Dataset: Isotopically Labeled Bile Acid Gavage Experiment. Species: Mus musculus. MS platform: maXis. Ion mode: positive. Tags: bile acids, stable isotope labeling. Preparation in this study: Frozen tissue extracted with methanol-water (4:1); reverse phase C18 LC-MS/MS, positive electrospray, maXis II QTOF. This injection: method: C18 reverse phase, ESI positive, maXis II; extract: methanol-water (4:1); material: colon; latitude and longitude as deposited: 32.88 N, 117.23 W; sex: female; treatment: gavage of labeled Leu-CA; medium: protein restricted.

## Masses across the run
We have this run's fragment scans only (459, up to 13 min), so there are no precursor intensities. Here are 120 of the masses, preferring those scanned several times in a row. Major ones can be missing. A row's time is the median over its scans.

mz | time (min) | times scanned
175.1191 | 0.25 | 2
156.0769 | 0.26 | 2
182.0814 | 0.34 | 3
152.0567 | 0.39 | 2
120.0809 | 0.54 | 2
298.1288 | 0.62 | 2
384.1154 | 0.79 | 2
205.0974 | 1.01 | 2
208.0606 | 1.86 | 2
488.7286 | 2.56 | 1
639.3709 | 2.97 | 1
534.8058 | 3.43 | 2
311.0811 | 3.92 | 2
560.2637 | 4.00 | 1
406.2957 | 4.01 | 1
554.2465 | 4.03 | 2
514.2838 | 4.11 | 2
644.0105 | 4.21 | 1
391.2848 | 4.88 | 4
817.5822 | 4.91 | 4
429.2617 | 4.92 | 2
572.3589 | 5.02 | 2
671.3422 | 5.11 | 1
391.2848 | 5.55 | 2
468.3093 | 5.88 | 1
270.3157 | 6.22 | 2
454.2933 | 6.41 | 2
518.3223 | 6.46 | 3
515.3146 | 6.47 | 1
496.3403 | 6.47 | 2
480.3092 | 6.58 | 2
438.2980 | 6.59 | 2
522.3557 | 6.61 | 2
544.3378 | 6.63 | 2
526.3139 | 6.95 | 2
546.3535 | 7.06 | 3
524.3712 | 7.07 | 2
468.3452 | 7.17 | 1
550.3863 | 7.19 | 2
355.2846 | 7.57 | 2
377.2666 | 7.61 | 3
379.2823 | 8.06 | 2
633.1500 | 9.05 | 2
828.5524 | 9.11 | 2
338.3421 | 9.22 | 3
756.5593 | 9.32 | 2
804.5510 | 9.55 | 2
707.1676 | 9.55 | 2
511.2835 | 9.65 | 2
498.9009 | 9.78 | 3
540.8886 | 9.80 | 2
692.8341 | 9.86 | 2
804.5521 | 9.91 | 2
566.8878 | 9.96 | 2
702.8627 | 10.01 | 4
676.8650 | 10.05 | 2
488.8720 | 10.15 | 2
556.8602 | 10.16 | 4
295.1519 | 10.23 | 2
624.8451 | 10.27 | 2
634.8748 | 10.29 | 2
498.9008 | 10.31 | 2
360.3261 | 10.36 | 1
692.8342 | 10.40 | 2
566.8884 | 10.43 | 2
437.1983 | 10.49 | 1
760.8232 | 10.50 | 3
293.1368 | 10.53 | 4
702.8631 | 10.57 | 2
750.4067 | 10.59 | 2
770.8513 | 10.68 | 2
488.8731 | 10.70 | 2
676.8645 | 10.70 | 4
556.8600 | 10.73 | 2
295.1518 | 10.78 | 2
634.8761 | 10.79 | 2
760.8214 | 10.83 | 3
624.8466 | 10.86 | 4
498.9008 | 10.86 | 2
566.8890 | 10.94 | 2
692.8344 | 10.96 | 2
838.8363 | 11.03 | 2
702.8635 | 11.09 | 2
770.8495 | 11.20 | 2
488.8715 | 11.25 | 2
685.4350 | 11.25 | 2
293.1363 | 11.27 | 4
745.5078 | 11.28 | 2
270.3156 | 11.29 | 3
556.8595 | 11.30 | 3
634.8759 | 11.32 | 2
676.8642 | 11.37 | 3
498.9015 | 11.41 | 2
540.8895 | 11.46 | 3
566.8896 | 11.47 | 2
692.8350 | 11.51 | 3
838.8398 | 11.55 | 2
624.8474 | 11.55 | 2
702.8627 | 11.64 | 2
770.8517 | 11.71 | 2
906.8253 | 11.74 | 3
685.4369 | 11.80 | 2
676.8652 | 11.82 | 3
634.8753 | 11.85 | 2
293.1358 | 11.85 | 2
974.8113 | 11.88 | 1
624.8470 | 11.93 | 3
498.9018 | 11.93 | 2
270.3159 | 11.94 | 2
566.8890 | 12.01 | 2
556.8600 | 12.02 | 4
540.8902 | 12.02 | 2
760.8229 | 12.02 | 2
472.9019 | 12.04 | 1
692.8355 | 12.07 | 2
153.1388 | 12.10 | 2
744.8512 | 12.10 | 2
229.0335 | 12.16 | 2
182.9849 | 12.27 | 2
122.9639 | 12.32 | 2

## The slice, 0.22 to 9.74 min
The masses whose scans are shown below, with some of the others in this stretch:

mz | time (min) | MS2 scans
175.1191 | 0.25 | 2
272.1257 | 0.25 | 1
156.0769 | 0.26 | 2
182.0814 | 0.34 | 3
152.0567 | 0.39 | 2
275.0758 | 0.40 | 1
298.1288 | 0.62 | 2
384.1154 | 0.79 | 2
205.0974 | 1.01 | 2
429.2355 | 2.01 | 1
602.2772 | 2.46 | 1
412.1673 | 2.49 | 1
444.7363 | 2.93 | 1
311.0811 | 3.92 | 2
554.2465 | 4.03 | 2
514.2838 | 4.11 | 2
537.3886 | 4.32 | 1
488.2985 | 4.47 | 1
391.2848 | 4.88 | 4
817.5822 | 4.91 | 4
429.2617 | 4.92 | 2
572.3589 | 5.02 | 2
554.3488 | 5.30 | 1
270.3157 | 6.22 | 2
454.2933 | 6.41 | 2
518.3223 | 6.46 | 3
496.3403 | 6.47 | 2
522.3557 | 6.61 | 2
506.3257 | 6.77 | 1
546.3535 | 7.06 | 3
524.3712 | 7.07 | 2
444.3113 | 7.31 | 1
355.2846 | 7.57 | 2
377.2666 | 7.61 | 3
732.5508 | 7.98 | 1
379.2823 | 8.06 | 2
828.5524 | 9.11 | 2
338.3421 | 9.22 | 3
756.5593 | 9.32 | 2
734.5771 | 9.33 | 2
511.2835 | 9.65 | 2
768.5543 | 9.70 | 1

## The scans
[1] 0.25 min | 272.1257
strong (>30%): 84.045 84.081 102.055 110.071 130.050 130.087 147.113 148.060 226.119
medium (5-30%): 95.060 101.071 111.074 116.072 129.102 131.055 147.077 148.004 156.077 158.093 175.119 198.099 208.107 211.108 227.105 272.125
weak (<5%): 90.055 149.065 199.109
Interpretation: Fragments with one fitting formula: 156.077 C6H10N3O2+, 147.113 C6H15N2O2+, 147.077 C5H11N2O3+, 130.087 C6H12NO2+, 130.050 C5H8NO3+, 129.102 C6H13N2O+, 110.071 C5H8N3+, 102.055 C4H8NO2+, 101.071 C4H9N2O+, 95.060 C5H7N2+, 84.081 C5H10N+, 84.045 C4H6NO+. Commonly read as 110.071 (histidine immonium), 84.081 (lysine or pipecolate immonium), 84.045 (glutamate or glutamine fragment), though other structures fit. Formula: undetermined. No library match.

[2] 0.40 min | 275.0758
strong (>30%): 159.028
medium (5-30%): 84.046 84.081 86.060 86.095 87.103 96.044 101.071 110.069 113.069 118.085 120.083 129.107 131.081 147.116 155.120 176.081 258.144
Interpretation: Fragments with one fitting formula: 101.071 C4H9N2O+, 96.044 C5H6NO+, 86.060 C4H8NO+, 84.081 C5H10N+. Formula: undetermined. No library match.

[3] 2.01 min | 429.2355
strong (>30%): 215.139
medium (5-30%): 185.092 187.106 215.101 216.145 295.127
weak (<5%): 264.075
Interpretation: Tentative composition C19H33N4O7+. This scan alone may not settle the call. Estimated probability 0.54.
Assigned peaks: 185.092: C8H13N2O3+; 215.139: C10H19N2O3+

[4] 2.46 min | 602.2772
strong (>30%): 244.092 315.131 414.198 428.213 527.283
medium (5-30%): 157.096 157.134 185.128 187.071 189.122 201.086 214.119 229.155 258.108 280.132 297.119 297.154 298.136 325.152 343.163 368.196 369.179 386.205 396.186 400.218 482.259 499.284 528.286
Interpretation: Fragments with one fitting formula: 157.134 C8H17N2O+. Formula: undetermined. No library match.

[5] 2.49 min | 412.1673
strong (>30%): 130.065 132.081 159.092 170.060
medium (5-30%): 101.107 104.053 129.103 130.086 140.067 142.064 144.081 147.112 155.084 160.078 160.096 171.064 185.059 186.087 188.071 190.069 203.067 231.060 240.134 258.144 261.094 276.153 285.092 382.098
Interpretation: Fragments with one fitting formula: 159.092 C10H11N2+, 144.081 C10H10N+, 132.081 C9H10N+, 130.065 C9H8N+, 101.107 C5H13N2+. Commonly read as 159.092 (tryptophan immonium), 130.065 (indole methylene), though other structures fit. Formula: undetermined. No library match.

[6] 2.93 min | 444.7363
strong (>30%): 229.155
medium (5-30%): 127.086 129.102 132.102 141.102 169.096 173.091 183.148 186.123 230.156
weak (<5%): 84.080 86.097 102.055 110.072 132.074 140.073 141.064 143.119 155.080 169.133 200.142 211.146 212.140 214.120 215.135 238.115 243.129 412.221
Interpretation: Fragments with one fitting formula: 141.102 C7H13N2O+, 132.102 C6H14NO2+. Formula: undetermined. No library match.

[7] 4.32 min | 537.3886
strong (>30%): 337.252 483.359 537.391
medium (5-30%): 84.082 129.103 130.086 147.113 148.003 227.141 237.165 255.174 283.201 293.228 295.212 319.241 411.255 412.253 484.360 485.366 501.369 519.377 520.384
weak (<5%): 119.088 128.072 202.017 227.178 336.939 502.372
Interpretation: Tentatively Lys-CA, CC(CCC(=O)NC(CCCCN)C(=O)O)C1CCC2C3C(O)CC4CC(O)CCC4(C)C3CC(O)C12C (C30H52N2O6, [M+H]+). Estimated probability 0.54. Likely class: Steroids and steroid derivatives.
Assigned peaks: 84.082: C5H10N+; 128.072: C6H10NO2+; 129.103: C6H13N2O+; 130.086: C6H12NO2+; 147.113: C6H15N2O2+; 237.165: C18H21+; 255.174: C18H23O+; 293.228: C22H29+; 295.212: C14H31O6+; 483.359: C30H47N2O3+ (loss of 3 H2O); 501.369: C30H49N2O4+ (loss of 2 H2O); 537.391: C30H53N2O6+ precursor
Possible structures for C30H52N2O6 [M+H]+ (probability): Lys-CA, CC(CCC(=O)NC(CCCCN)C(=O)O)C1CCC2C3C(O)CC4CC(O)CCC4(C)C3CC(O)C12C (54%); something else (46%)

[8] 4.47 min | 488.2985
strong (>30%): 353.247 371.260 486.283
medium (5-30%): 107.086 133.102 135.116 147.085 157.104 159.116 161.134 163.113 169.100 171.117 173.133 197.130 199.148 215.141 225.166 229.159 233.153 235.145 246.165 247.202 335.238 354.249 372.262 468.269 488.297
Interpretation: Tentative composition C26H43NNaO6+.

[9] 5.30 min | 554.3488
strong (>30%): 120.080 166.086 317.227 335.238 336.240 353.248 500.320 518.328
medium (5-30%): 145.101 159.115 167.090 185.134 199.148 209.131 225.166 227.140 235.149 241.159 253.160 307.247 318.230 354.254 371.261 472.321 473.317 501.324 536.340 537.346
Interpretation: C33H48NO6+; most likely C33H47NO6 as [M+H]+. No structure assigned. Estimated probability 0.87. Likely class: Steroids and steroid derivatives.
Assigned peaks: 145.101: C11H13+; 166.086: C9H12NO2+; 185.134: C14H17+; 199.148: C15H19+; 241.159: C17H21O+; 317.227: C24H29+; 335.238: C24H31O+; 353.248: C24H33O2+; 472.321: C32H42NO2+; 518.328: C33H44NO4+ (loss of 2 H2O)
Possible structures for C33H47NO6 [M+H]+ (probability): CC(CCC(=O)NC(Cc1ccccc1)C(=O)O)C1CCC2C3C(=O)CC4CC(O)CCC4(C)C3CC(O)C12C (in silico) (20%); something else (80%)

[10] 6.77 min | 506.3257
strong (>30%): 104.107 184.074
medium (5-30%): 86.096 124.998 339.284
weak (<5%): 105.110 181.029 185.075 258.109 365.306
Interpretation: Level 3: LPC 17:2 | C25H48NO7P | [M+H]+. Double-bond position and branching are not determined.
Assigned peaks: 86.096: C5H12N+; 104.107: C5H14NO+; 184.074: C5H15NO4P+

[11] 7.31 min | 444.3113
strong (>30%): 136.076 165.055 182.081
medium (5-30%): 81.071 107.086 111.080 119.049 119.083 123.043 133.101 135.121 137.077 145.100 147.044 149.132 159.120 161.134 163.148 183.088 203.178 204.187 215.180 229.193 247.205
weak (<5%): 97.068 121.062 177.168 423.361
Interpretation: A weak lead: FA 18:2 amide of tyrosine, C27H41NO4, [M+H]+. Estimated probability 0.55.
Assigned peaks: 107.086: C8H11+; 111.080: C7H11O+; 119.049: C8H7O+; 133.101: C10H13+; 136.076: C8H10NO+; 147.044: C9H7O2+; 163.148: C12H19+; 165.055: C9H9O3+; 182.081: C9H12NO3+; 215.180: C16H23+

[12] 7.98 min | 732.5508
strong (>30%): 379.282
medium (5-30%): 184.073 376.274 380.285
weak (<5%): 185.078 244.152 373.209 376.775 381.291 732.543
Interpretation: Candidate ion formulas, none certain: C38H80NNaO8P+ 0.16. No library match.

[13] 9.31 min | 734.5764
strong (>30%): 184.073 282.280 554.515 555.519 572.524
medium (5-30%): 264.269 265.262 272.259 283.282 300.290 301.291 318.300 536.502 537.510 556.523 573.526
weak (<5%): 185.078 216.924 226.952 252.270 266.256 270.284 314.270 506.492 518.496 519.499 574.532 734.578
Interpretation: Formula only (level 4): C40H79NO10, [M+H]+.
Assigned peaks: 264.269: C18H34N+; 272.259: C16H34NO2+; 282.280: C18H36NO+; 300.290: C18H38NO2+; 318.300: C18H40NO3+; 536.502: C34H66NO3+; 554.515: C34H68NO4+; 572.524: C34H70NO5+; 734.578: C40H80NO10+ precursor

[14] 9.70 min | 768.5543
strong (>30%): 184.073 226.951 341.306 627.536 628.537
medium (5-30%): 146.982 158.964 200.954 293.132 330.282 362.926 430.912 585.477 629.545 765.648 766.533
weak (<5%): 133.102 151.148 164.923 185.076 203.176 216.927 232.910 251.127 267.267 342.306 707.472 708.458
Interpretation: Composition C43H79NO8P+; not identified further. Estimated probability 1.00. Likely class: Glycerophospholipids.
Assigned peaks: 133.102: C10H13+; 184.073: C5H15NO4P+; 293.132: C23H17+; 341.306: C21H41O3+; 627.536: C41H71O4+

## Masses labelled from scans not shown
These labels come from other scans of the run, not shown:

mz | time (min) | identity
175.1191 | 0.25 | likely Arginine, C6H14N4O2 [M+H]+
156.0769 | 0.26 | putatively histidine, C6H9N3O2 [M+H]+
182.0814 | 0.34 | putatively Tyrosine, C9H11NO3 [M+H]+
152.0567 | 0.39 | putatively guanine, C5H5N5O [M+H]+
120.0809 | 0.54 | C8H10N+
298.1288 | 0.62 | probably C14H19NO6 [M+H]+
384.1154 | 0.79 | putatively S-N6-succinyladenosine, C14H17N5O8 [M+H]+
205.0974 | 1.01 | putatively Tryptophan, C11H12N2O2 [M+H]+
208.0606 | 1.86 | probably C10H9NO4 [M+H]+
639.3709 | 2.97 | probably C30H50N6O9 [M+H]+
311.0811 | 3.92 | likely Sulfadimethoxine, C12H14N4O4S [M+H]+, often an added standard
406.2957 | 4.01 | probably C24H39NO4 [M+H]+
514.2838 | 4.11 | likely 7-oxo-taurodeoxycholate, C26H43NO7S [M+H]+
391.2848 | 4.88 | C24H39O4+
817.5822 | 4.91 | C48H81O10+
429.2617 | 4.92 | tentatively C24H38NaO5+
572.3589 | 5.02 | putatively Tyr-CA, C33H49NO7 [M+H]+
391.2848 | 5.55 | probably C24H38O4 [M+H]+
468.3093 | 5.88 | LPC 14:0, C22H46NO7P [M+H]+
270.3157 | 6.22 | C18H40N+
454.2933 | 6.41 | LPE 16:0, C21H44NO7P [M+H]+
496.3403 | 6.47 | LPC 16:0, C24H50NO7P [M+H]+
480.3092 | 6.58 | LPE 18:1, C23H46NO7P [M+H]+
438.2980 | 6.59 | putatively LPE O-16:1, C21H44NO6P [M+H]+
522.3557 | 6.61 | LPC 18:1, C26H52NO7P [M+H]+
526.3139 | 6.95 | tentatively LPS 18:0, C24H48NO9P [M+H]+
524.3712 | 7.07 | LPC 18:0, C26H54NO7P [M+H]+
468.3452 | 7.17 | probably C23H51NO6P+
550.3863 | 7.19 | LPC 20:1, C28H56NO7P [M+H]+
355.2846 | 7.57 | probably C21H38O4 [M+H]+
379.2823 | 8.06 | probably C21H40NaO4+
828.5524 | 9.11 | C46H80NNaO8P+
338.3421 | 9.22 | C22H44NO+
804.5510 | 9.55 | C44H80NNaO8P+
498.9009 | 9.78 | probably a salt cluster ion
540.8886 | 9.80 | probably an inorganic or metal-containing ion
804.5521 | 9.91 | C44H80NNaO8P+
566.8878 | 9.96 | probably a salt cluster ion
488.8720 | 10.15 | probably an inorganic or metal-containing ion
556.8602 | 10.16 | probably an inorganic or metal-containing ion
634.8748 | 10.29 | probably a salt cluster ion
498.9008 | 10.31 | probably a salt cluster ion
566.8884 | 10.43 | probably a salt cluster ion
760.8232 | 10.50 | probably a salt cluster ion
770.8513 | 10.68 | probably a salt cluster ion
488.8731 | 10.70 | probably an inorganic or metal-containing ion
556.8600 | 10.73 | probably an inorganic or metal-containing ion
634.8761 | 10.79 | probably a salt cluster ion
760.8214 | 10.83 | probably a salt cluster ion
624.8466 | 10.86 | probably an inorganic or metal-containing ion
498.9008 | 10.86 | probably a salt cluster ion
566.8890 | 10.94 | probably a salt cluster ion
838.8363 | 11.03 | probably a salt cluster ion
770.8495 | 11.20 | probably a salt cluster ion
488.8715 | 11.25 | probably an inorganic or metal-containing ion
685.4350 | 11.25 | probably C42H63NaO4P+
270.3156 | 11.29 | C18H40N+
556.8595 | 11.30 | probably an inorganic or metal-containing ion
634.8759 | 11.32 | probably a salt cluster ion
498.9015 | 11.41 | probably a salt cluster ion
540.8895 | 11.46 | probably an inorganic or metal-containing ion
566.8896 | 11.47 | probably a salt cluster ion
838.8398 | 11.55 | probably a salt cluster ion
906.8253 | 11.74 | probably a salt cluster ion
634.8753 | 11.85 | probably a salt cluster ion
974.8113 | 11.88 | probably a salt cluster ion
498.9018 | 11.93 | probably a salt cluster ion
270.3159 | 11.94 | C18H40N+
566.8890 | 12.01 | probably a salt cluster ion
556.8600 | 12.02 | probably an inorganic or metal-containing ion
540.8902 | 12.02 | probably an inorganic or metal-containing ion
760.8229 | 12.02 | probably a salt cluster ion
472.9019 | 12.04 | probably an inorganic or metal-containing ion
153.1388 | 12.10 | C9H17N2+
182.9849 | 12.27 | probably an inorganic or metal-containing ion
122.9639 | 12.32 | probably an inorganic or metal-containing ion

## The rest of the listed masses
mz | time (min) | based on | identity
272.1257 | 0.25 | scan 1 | no label
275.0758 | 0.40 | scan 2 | no label
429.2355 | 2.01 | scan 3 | tentatively C19H33N4O7+
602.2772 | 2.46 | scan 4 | no label
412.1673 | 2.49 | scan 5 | no label
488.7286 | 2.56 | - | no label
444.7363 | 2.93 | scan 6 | no label
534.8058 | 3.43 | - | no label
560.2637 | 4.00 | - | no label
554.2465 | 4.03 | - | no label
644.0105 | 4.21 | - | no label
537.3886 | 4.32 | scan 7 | tentatively Lys-CA, C30H52N2O6 [M+H]+
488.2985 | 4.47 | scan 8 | tentatively C26H43NNaO6+
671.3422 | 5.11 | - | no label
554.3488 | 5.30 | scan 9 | probably C33H47NO6 [M+H]+
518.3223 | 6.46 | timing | probably [M+Na]+ of the molecule that gives 496.3403 (LPC 16:0)
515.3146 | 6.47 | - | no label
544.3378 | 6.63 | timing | probably [M+Na]+ of the molecule that gives 522.3557 (LPC 18:1)
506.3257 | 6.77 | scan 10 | LPC 17:2, C25H48NO7P [M+H]+
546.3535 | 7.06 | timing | probably [M+Na]+ of the molecule that gives 524.3712 (LPC 18:0)
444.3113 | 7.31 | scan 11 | tentatively FA 18:2 amide of tyrosine, C27H41NO4 [M+H]+
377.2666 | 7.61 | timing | probably [M+Na]+ of the molecule that gives 355.2846 (C21H38O4)
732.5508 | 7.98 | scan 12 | no label
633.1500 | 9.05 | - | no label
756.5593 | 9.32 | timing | probably [M+Na]+ of the molecule that gives 734.5771 (C40H79NO10)
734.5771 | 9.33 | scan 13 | probably C40H79NO10 [M+H]+
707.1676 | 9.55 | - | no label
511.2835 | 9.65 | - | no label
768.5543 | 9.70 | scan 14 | C43H79NO8P+
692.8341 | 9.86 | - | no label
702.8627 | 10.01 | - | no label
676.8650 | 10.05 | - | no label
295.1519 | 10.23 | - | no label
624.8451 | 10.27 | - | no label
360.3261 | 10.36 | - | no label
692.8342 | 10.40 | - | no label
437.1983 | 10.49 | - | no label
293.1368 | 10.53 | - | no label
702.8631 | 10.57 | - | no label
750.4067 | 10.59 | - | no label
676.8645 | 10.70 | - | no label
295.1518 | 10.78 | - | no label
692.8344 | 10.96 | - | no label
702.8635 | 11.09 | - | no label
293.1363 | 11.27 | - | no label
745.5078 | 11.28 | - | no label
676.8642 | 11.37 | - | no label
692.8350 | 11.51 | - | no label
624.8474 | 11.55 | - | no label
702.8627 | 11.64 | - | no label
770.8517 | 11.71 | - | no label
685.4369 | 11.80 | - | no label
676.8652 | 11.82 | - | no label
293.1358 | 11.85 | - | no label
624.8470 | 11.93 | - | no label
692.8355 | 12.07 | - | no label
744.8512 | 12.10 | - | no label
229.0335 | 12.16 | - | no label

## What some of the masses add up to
- At 6.47 min, 2 masses probably come from one molecule, LPC 16:0 (C24H50NO7P): 496.3403 [M+H]+ and 518.3223 [M+Na]+.
- At 6.61 min, 2 masses probably come from one molecule, LPC 18:1 (C26H52NO7P): 522.3557 [M+H]+ and 544.3378 [M+Na]+.
- At 7.07 min, 2 masses probably come from one molecule, LPC 18:0 (C26H54NO7P): 524.3712 [M+H]+ and 546.3535 [M+Na]+.
- At 7.57 min, 2 masses probably come from one molecule, C21H38O4: 355.2846 [M+H]+ and 377.2666 [M+Na]+.
- At 9.33 min, 2 masses probably come from one molecule, C40H79NO10: 734.5771 [M+H]+ and 756.5593 [M+Na]+.